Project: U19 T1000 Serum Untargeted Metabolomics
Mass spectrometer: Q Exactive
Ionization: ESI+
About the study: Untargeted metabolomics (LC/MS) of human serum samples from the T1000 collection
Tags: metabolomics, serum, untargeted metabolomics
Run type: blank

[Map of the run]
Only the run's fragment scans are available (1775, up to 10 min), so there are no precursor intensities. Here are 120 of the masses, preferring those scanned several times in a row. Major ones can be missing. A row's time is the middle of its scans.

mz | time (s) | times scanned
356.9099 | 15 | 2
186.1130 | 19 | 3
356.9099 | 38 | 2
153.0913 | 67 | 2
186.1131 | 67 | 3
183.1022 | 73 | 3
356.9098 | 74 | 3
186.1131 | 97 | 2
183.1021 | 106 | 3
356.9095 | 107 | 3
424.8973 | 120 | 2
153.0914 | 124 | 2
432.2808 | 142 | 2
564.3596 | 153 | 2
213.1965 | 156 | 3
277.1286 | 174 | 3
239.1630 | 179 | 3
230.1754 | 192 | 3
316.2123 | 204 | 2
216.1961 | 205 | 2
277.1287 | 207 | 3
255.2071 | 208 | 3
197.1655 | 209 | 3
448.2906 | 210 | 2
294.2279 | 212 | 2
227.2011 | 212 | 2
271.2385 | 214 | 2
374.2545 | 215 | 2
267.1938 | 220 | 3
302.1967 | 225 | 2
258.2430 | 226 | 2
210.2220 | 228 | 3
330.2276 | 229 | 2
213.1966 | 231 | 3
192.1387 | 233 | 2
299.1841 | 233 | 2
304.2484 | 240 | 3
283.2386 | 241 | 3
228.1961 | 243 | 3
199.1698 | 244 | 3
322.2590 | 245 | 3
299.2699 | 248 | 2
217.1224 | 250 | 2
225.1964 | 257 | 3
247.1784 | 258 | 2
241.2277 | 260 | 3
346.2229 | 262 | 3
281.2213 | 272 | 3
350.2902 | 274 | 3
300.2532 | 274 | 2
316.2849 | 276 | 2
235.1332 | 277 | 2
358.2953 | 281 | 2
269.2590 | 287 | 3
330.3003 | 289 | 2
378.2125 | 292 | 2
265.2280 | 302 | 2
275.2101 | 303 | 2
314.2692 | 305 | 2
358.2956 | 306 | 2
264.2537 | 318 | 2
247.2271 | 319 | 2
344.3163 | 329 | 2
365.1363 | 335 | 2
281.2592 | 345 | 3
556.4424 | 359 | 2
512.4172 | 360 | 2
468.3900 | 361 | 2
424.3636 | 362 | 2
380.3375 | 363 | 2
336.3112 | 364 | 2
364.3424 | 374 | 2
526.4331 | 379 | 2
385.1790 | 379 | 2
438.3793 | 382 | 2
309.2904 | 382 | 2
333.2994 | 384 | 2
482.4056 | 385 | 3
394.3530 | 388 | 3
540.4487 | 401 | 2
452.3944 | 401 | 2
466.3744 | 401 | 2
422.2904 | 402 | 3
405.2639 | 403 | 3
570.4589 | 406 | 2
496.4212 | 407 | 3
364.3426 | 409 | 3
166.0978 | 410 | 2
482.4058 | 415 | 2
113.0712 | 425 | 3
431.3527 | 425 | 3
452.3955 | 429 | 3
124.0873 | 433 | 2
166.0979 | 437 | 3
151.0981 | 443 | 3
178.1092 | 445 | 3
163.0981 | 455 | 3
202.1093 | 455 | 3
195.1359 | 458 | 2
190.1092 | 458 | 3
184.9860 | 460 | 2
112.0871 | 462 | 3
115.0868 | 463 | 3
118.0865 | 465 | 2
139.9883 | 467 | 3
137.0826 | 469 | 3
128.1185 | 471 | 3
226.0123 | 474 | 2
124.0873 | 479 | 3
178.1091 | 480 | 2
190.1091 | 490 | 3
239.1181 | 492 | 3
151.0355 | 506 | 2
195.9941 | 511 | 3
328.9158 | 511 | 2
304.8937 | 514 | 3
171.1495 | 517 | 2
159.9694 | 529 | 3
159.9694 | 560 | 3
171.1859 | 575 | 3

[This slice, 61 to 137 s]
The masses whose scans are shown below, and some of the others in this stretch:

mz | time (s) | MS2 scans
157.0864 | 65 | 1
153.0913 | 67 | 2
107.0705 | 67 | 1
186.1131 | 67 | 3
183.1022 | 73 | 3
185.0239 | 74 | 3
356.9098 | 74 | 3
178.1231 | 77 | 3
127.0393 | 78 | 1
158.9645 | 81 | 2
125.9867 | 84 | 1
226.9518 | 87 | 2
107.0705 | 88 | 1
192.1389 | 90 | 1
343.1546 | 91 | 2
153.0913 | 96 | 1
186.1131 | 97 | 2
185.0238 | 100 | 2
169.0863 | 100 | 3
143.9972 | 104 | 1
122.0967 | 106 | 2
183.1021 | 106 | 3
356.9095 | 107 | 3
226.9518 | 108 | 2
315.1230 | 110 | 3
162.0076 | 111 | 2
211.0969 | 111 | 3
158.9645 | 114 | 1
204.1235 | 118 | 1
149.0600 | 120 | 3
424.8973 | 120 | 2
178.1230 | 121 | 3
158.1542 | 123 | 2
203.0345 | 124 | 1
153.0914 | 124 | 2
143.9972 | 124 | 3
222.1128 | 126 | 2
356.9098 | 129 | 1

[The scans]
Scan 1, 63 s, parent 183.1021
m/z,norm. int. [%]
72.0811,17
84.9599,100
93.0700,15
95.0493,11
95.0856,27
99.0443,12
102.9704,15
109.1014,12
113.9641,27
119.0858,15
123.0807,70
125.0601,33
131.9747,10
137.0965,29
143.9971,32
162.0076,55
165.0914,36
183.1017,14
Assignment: C10H15O3+; most likely C10H14O3 as [M+H]+. No structure assigned.
Peak formulas, by exact mass:
183.1017 C10H15O3+ precursor
165.0914 C10H13O2+ loss of H2O
137.0965 C9H13O+ loss of CH2O2
125.0601 C7H9O2+ loss of C3H6O
119.0858 C9H11+ loss of CH2O2 + H2O
109.1014 C8H13+ loss of C2H2O3
99.0443 C5H7O2+ loss of C5H8O
95.0856 C7H11+ loss of C3H4O3
95.0493 C6H7O+ loss of C4H8O2
93.0700 C7H9+ loss of C3H6O3

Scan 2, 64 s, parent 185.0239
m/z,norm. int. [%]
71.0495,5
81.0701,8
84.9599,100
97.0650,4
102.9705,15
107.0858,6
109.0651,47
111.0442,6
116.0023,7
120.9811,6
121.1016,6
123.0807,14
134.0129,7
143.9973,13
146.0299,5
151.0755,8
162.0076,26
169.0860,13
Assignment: Reads as inorganic or metal-containing ion. A better scan would help confirm this.

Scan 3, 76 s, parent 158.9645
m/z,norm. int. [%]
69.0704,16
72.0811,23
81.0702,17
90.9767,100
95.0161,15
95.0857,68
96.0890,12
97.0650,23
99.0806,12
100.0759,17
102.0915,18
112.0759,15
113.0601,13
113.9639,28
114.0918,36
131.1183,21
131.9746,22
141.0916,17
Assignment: Unassigned.

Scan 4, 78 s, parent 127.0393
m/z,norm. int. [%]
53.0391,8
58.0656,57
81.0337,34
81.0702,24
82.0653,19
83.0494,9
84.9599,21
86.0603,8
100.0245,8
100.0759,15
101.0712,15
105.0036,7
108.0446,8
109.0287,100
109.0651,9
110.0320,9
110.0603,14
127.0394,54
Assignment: Tentative composition C6H7O3+. This spectrum alone may not be enough to confirm it.

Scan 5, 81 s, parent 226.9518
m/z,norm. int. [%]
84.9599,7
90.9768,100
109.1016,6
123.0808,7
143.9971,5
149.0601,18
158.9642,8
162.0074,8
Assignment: Reads as salt cluster ion. A better scan would help confirm this.

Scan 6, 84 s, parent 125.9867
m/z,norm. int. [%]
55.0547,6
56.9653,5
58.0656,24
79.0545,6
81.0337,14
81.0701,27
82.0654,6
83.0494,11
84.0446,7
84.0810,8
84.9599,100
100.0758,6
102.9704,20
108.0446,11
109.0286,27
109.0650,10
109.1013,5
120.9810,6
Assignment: No annotation.

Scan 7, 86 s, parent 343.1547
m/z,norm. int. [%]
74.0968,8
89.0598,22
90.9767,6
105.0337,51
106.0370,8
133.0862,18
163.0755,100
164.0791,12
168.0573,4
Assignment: [M+H]+ of C20H22O5; best candidate, uncertain: Di(propylene glycol) dibenzoate, CC(COCC(C)OC(=O)c1ccccc1)OC(=O)c1ccccc1. Likely class: Benzene and substituted derivatives.
Peak formulas, by exact mass:
163.0755 C10H11O2+ loss of C10H12O3
105.0337 C7H5O+
Structure candidates for C20H22O5 [M+H]+, most likely first:
Di(propylene glycol) dibenzoate, CC(COCC(C)OC(=O)c1ccccc1)OC(=O)c1ccccc1, p=0.59
2-(2-benzoyloxypropoxy)propyl benzoate, CC(COC(=O)c1ccccc1)OCC(C)OC(=O)c1ccccc1, p=0.11
3-(3-benzoyloxypropoxy)propyl benzoate, O=C(OCCCOCCCOC(=O)c1ccccc1)c1ccccc1, p=0.10
2-(1-benzoyloxypropan-2-yloxy)propyl benzoate, CC(COC(=O)c1ccccc1)OC(C)COC(=O)c1ccccc1, p=0.09
other, p=0.11

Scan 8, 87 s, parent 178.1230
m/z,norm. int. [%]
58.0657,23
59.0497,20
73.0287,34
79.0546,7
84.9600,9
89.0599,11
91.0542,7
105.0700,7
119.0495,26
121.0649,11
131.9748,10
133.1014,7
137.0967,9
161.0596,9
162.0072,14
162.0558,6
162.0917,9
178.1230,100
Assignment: Tentative composition C11H16NO+.
Peak formulas, by exact mass:
178.1230 C11H16NO+ precursor
162.0917 C10H12NO+ loss of CH4
137.0967 C9H13O+ loss of C2H3N
133.1014 C10H13+ loss of CH3NO
121.0649 C8H9O+ loss of C3H7N
119.0495 C8H7O+ loss of C3H9N
105.0700 C8H9+ loss of C3H7NO
91.0542 C7H7+ loss of C4H9NO
79.0546 C6H7+ loss of C5H9NO
59.0497 C3H7O+ loss of C8H9N
58.0657 C3H8N+ loss of C8H8O

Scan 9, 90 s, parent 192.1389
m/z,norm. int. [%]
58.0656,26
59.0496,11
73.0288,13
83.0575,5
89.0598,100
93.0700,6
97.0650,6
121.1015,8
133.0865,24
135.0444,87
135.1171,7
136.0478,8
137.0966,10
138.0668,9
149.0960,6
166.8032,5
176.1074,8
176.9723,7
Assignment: Fragments with one fitting formula: 137.0966 C9H13O+, 135.1171 C10H15+, 121.1015 C9H13+, 97.0650 C6H9O+, 93.0700 C7H9+, 59.0496 C3H7O+, 58.0656 C3H8N+.

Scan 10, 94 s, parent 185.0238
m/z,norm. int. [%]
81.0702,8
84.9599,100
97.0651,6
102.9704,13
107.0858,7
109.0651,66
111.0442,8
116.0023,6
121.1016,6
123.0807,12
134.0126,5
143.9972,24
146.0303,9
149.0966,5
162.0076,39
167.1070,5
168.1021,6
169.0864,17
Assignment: Reads as inorganic or metal-containing ion. A better scan would help confirm this.

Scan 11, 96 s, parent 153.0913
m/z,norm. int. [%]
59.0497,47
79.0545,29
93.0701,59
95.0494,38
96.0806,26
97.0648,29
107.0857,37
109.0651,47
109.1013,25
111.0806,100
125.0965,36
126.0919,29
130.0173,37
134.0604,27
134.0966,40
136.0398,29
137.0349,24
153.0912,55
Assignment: Ion formula C9H13O2+; adduct and structure open.
Peak formulas, by exact mass:
153.0912 C9H13O2+ precursor
125.0965 C8H13O+ loss of CO
111.0806 C7H11O+ loss of C2H2O
109.1013 C8H13+ loss of CO2
109.0651 C7H9O+ loss of C2H4O
107.0857 C8H11+ loss of CH2O2
97.0648 C6H9O+ loss of C3H4O
95.0494 C6H7O+ loss of C3H6O
93.0701 C7H9+ loss of C2H4O2
79.0545 C6H7+ loss of C3H6O2
59.0497 C3H7O+ loss of C6H6O

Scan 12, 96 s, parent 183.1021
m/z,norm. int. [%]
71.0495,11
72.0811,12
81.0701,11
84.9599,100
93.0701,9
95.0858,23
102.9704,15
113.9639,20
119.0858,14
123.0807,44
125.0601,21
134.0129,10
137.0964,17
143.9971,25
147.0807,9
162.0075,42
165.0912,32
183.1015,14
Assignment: C10H15O3+; most likely C10H14O3 as [M+H]+. No structure assigned. Some main peaks are unassigned, so the spectrum may be mixed.

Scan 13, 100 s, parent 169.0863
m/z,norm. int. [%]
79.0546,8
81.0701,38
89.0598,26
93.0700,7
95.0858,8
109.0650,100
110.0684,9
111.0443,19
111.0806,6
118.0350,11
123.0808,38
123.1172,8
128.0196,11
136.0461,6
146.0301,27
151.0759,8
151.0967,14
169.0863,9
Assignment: C9H13O3+; most likely C9H12O3 as [M+H]+. No structure assigned.
Peak formulas, by exact mass:
169.0863 C9H13O3+ precursor
151.0759 C9H11O2+ loss of H2O
111.0806 C7H11O+ loss of C2H2O2
111.0443 C6H7O2+ loss of C3H6O
109.0650 C7H9O+ loss of C2H4O2
95.0858 C7H11+ loss of C2H2O3
93.0700 C7H9+ loss of C2H4O3
89.0598 C4H9O2+ loss of C5H4O
81.0701 C6H9+ loss of C3H4O3
79.0546 C6H7+ loss of C3H6O3
Structure candidates for C9H12O3 [M+H]+, most likely first:
3,5-dimethyl-5-(2-oxopropyl)furan-2-one, CC(=O)CC1(C)C=C(C)C(=O)O1, p=0.19
3-methyl-2-(3-oxobutyl)-2H-furan-5-one, CC(=O)CCC1OC(=O)C=C1C, p=0.08
CC(=O)CCC1=C(C)COC1=O (in silico), p=0.07
CC(=O)CC1OC(=O)C(C)=C1C (in silico), p=0.03
other, p=0.63

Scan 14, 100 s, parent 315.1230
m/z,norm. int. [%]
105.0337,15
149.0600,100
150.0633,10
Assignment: [M+H]+ of C18H18O5; best candidate, uncertain: Diethylene glycol dibenzoate, O=C(OCCOCCOC(=O)c1ccccc1)c1ccccc1.
Peak formulas, by exact mass:
149.0600 C9H9O2+ loss of C9H10O3
105.0337 C7H5O+
Structure candidates for C18H18O5 [M+H]+, most likely first:
Diethylene glycol dibenzoate, O=C(OCCOCCOC(=O)c1ccccc1)c1ccccc1, p=0.68
other, p=0.32

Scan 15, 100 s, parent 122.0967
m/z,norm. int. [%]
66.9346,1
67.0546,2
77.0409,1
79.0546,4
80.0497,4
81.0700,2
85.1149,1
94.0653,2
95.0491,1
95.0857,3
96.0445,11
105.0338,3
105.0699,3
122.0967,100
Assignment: Ion formula C8H12N+; adduct and structure open.
Peak formulas, by exact mass:
122.0967 C8H12N+ precursor
105.0699 C8H9+ loss of NH3
95.0857 C7H11+ loss of HCN
94.0653 C6H8N+ loss of C2H4
81.0700 C6H9+ loss of C2H3N
80.0497 C5H6N+ loss of C3H6
79.0546 C6H7+ loss of C2H5N
67.0546 C5H7+ loss of C3H5N

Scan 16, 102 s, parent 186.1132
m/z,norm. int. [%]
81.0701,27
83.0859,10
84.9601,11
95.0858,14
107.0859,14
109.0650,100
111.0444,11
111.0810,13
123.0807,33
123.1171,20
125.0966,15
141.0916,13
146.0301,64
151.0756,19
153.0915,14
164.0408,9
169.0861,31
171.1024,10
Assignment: C9H16NO3+; most likely C9H12O3 as [M+NH4]+. No structure assigned.
Peak formulas, by exact mass:
169.0861 C9H13O3+ loss of NH3
151.0756 C9H11O2+ loss of H2O + NH3
141.0916 C8H13O2+ loss of CH3NO
125.0966 C8H13O+ loss of CH3NO2
111.0810 C7H11O+ loss of C2H5NO2
111.0444 C6H7O2+ loss of C3H9NO
109.0650 C7H9O+ loss of C2H7NO2
107.0859 C8H11+ loss of CH5NO3
95.0858 C7H11+ loss of C2H5NO3
83.0859 C6H11+ loss of C3H5NO3
81.0701 C6H9+ loss of C3H7NO3

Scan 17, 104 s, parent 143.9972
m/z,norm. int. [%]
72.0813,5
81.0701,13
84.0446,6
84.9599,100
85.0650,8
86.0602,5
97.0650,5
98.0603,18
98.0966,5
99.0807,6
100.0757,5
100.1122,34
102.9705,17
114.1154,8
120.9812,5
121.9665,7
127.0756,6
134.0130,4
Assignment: No annotation.

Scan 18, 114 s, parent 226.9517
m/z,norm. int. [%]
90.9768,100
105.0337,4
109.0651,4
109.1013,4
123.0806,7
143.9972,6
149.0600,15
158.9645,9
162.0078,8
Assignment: Reads as salt cluster ion.

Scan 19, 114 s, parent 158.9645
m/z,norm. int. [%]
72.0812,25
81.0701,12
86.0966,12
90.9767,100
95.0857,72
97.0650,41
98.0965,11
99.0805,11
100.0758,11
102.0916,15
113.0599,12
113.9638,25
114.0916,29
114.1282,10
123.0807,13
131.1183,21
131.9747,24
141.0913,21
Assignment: Unassigned.

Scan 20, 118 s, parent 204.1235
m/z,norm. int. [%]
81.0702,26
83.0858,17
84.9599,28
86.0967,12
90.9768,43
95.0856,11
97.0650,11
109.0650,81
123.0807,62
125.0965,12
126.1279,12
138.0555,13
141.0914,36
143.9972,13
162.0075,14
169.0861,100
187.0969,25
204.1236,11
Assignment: C9H18NO4+; most likely C9H14O4 as [M+NH4]+. No structure assigned.
Peak formulas, by exact mass:
204.1236 C9H18NO4+ precursor
187.0969 C9H15O4+ loss of NH3
169.0861 C9H13O3+ loss of H2O + NH3
141.0914 C8H13O2+ loss of CH5NO2
125.0965 C8H13O+ loss of CH5NO3
109.0650 C7H9O+
97.0650 C6H9O+ loss of C3H9NO3
95.0856 C7H11+ loss of C2H7NO4
83.0858 C6H11+ loss of C3H7NO4
81.0702 C6H9+ loss of C3H9NO4

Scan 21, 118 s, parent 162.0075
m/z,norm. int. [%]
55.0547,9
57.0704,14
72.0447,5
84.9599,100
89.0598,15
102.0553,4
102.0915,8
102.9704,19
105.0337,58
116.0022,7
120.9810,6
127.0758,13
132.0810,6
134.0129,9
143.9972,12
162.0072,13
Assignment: Likely calcium adduct ion: CaC3H8NO4+.

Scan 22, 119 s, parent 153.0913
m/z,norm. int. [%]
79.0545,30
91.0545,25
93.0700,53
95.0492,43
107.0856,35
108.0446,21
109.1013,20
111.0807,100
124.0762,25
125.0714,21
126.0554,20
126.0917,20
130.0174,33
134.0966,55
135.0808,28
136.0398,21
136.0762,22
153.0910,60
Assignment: Neutral losses: H2O to 135.0808, C2H2O to 111.0807, CH2O2 to 107.0856, C2H4O2 to 93.0700. Fragments with one fitting formula: 135.0808 C9H11O+, 125.0714 C6H9N2O+, 124.0762 C7H10NO+, 111.0807 C7H11O+, 109.1013 C8H13+, 108.0446 C6H6NO+, 107.0856 C8H11+, 95.0492 C6H7O+, 93.0700 C7H9+, 91.0545 C7H7+, 79.0545 C6H7+.

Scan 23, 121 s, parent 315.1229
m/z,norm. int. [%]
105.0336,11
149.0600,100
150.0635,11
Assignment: [M+H]+ of C18H18O5; best candidate, uncertain: Diethylene glycol dibenzoate, O=C(OCCOCCOC(=O)c1ccccc1)c1ccccc1.
Peak formulas, by exact mass:
149.0600 C9H9O2+ loss of C9H10O3
105.0336 C7H5O+
Structure candidates for C18H18O5 [M+H]+, most likely first:
Diethylene glycol dibenzoate, O=C(OCCOCCOC(=O)c1ccccc1)c1ccccc1, p=0.68
other, p=0.32

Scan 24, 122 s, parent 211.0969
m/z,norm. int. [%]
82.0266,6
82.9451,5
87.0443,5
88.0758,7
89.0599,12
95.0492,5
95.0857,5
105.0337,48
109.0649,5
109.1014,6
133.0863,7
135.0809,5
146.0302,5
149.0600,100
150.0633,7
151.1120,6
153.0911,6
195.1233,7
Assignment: [M+H]+ of C11H14O4; best candidate, uncertain: 2-(2-Hydroxyethoxy)ethyl benzoate, O=C(OCCOCCO)c1ccccc1. Likely class: Benzene and substituted derivatives.
Peak formulas, by exact mass:
153.0911 C9H13O2+ loss of C2H2O2
149.0600 C9H9O2+ loss of C2H6O2
135.0809 C9H11O+ loss of C2H4O3
109.1014 C8H13+ loss of C3H2O4
109.0649 C7H9O+ loss of C4H6O3
105.0337 C7H5O+ loss of C4H10O3
95.0857 C7H11+ loss of C4H4O4
95.0492 C6H7O+ loss of C5H8O3
89.0599 C4H9O2+ loss of C7H6O2
87.0443 C4H7O2+ loss of C7H8O2
Structure candidates for C11H14O4 [M+H]+, most likely first:
2-(2-Hydroxyethoxy)ethyl benzoate, O=C(OCCOCCO)c1ccccc1, p=0.52
other, p=0.48

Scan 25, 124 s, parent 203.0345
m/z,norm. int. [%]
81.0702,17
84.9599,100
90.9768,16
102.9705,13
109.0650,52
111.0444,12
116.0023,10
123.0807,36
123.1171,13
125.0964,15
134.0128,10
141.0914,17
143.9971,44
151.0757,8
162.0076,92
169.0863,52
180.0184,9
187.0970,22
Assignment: Likely calcium adduct ion: CaC5H11N2O4+.

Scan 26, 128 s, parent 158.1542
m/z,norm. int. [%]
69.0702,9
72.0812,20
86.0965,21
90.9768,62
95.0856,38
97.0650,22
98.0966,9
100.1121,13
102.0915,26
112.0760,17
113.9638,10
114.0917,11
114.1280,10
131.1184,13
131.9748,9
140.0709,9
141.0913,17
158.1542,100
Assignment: Tentative composition C9H20NO+.

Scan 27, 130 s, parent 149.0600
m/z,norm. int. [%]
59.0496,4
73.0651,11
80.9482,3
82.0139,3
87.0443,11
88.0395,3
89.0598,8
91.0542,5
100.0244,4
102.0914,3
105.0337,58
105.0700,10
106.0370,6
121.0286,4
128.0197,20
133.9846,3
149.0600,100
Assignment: Ion formula C9H9O2+; adduct and structure open. May be an in-source fragment.
Peak formulas, by exact mass:
149.0600 C9H9O2+ precursor
121.0286 C7H5O2+ loss of C2H4
105.0700 C8H9+ loss of CO2
105.0337 C7H5O+ loss of C2H4O
91.0542 C7H7+ loss of C2H2O2

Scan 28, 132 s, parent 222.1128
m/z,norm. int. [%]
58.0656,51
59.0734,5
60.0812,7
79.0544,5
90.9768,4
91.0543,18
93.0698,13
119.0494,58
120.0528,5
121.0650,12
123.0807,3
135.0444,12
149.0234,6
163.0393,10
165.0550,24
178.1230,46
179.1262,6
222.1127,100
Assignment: Ion formula C12H16NO3+; adduct and structure open.
Peak formulas, by exact mass:
222.1127 C12H16NO3+ precursor
178.1230 C11H16NO+ loss of CO2
165.0550 C9H9O3+ loss of C3H7N
163.0393 C9H7O3+ loss of C3H9N
149.0234 C8H5O3+ loss of C4H11N
135.0444 C8H7O2+ loss of C4H9NO
121.0650 C8H9O+ loss of C4H7NO2
119.0494 C8H7O+ loss of C4H9NO2
93.0698 C7H9+ loss of C5H7NO3
91.0543 C7H7+ loss of C5H9NO3
79.0544 C6H7+ loss of C6H9NO3
60.0812 C3H10N+ loss of C9H6O3
58.0656 C3H8N+ loss of C9H8O3
Structure candidates for C12H16NO3 [M]+, most likely first:
C[N+](C)(C)CC(=O)c1ccc(C(=O)O)cc1 (in silico), p=0.09
C[N+](C)(C)C(C(=O)O)C(=O)c1ccccc1 (in silico), p=0.07
other, p=0.84

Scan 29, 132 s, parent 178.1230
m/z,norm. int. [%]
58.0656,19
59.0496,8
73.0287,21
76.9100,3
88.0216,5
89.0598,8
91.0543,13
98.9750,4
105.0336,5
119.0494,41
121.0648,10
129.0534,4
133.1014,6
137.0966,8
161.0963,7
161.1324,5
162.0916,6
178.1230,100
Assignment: Ion formula C11H16NO+; adduct and structure open.
Peak formulas, by exact mass:
178.1230 C11H16NO+ precursor
162.0916 C10H12NO+ loss of CH4
161.0963 C11H13O+ loss of NH3
137.0966 C9H13O+ loss of C2H3N
133.1014 C10H13+ loss of CH3NO
121.0648 C8H9O+ loss of C3H7N
119.0494 C8H7O+ loss of C3H9N
105.0336 C7H5O+ loss of C4H11N
91.0543 C7H7+ loss of C4H9NO
59.0496 C3H7O+ loss of C8H9N
58.0656 C3H8N+ loss of C8H8O
Structure candidates for C11H16NO [M]+, most likely first:
trimethyl(phenacyl)azanium, C[N+](C)(C)CC(=O)c1ccccc1, p=0.16
other, p=0.84

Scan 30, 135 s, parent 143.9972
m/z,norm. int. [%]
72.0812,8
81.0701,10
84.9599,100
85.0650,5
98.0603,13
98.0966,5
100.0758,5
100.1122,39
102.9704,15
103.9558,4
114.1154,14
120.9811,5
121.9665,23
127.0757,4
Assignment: No confident match or formula.

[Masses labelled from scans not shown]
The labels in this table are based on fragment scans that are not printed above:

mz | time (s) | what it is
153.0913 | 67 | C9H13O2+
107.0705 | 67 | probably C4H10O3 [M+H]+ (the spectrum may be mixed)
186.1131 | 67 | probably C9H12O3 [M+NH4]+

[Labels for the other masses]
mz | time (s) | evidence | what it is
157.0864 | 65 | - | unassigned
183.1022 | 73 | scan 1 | probably C10H14O3 [M+H]+
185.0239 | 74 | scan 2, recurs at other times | probably an inorganic or metal-containing ion (perhaps background, or a peak's tail)
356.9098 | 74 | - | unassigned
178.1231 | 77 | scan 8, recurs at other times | tentatively C11H16NO+ (perhaps background, or a peak's tail)
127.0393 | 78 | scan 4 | tentatively C6H7O3+
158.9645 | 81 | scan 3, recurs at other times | unassigned (perhaps background, or a peak's tail)
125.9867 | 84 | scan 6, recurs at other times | unassigned (perhaps background, or a peak's tail)
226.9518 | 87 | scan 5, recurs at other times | probably a salt cluster ion (perhaps background, or a peak's tail)
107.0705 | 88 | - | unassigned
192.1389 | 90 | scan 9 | unassigned
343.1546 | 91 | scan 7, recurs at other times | tentatively Di(propylene glycol) dibenzoate, C20H22O5 [M+H]+, usually a lab contaminant (perhaps background, or a peak's tail)
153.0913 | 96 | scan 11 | C9H13O2+
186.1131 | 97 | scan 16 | probably C9H12O3 [M+NH4]+
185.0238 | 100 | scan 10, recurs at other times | probably an inorganic or metal-containing ion (perhaps background, or a peak's tail)
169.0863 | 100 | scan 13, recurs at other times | probably C9H12O3 [M+H]+ (perhaps background, or a peak's tail)
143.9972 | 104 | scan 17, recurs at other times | unassigned (perhaps background, or a peak's tail)
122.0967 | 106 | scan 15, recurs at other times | C8H12N+ (perhaps background, or a peak's tail)
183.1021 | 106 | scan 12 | probably C10H14O3 [M+H]+ (the spectrum may be mixed)
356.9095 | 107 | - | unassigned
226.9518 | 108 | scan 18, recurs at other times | probably a salt cluster ion (perhaps background, or a peak's tail)
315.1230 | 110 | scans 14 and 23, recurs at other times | tentatively Diethylene glycol dibenzoate, C18H18O5 [M+H]+, usually a lab contaminant (perhaps background, or a peak's tail)
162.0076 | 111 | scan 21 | probably a calcium adduct ion
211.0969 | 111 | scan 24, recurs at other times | tentatively 2-(2-Hydroxyethoxy)ethyl benzoate, C11H14O4 [M+H]+, usually a lab contaminant (perhaps background, or a peak's tail)
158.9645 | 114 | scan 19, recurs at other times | unassigned (perhaps background, or a peak's tail)
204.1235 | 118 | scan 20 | probably C9H14O4 [M+NH4]+
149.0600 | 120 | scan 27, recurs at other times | C9H9O2+ (perhaps background, or a peak's tail)
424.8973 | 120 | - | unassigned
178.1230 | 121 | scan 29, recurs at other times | C11H16NO+ (perhaps background, or a peak's tail)
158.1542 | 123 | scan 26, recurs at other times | tentatively C9H20NO+ (perhaps background, or a peak's tail)
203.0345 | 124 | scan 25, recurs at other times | probably a calcium adduct ion (perhaps background, or a peak's tail)
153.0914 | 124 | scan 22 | unassigned
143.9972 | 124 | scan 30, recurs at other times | unassigned (perhaps background, or a peak's tail)
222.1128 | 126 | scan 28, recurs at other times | C12H16NO3+ (perhaps background, or a peak's tail)
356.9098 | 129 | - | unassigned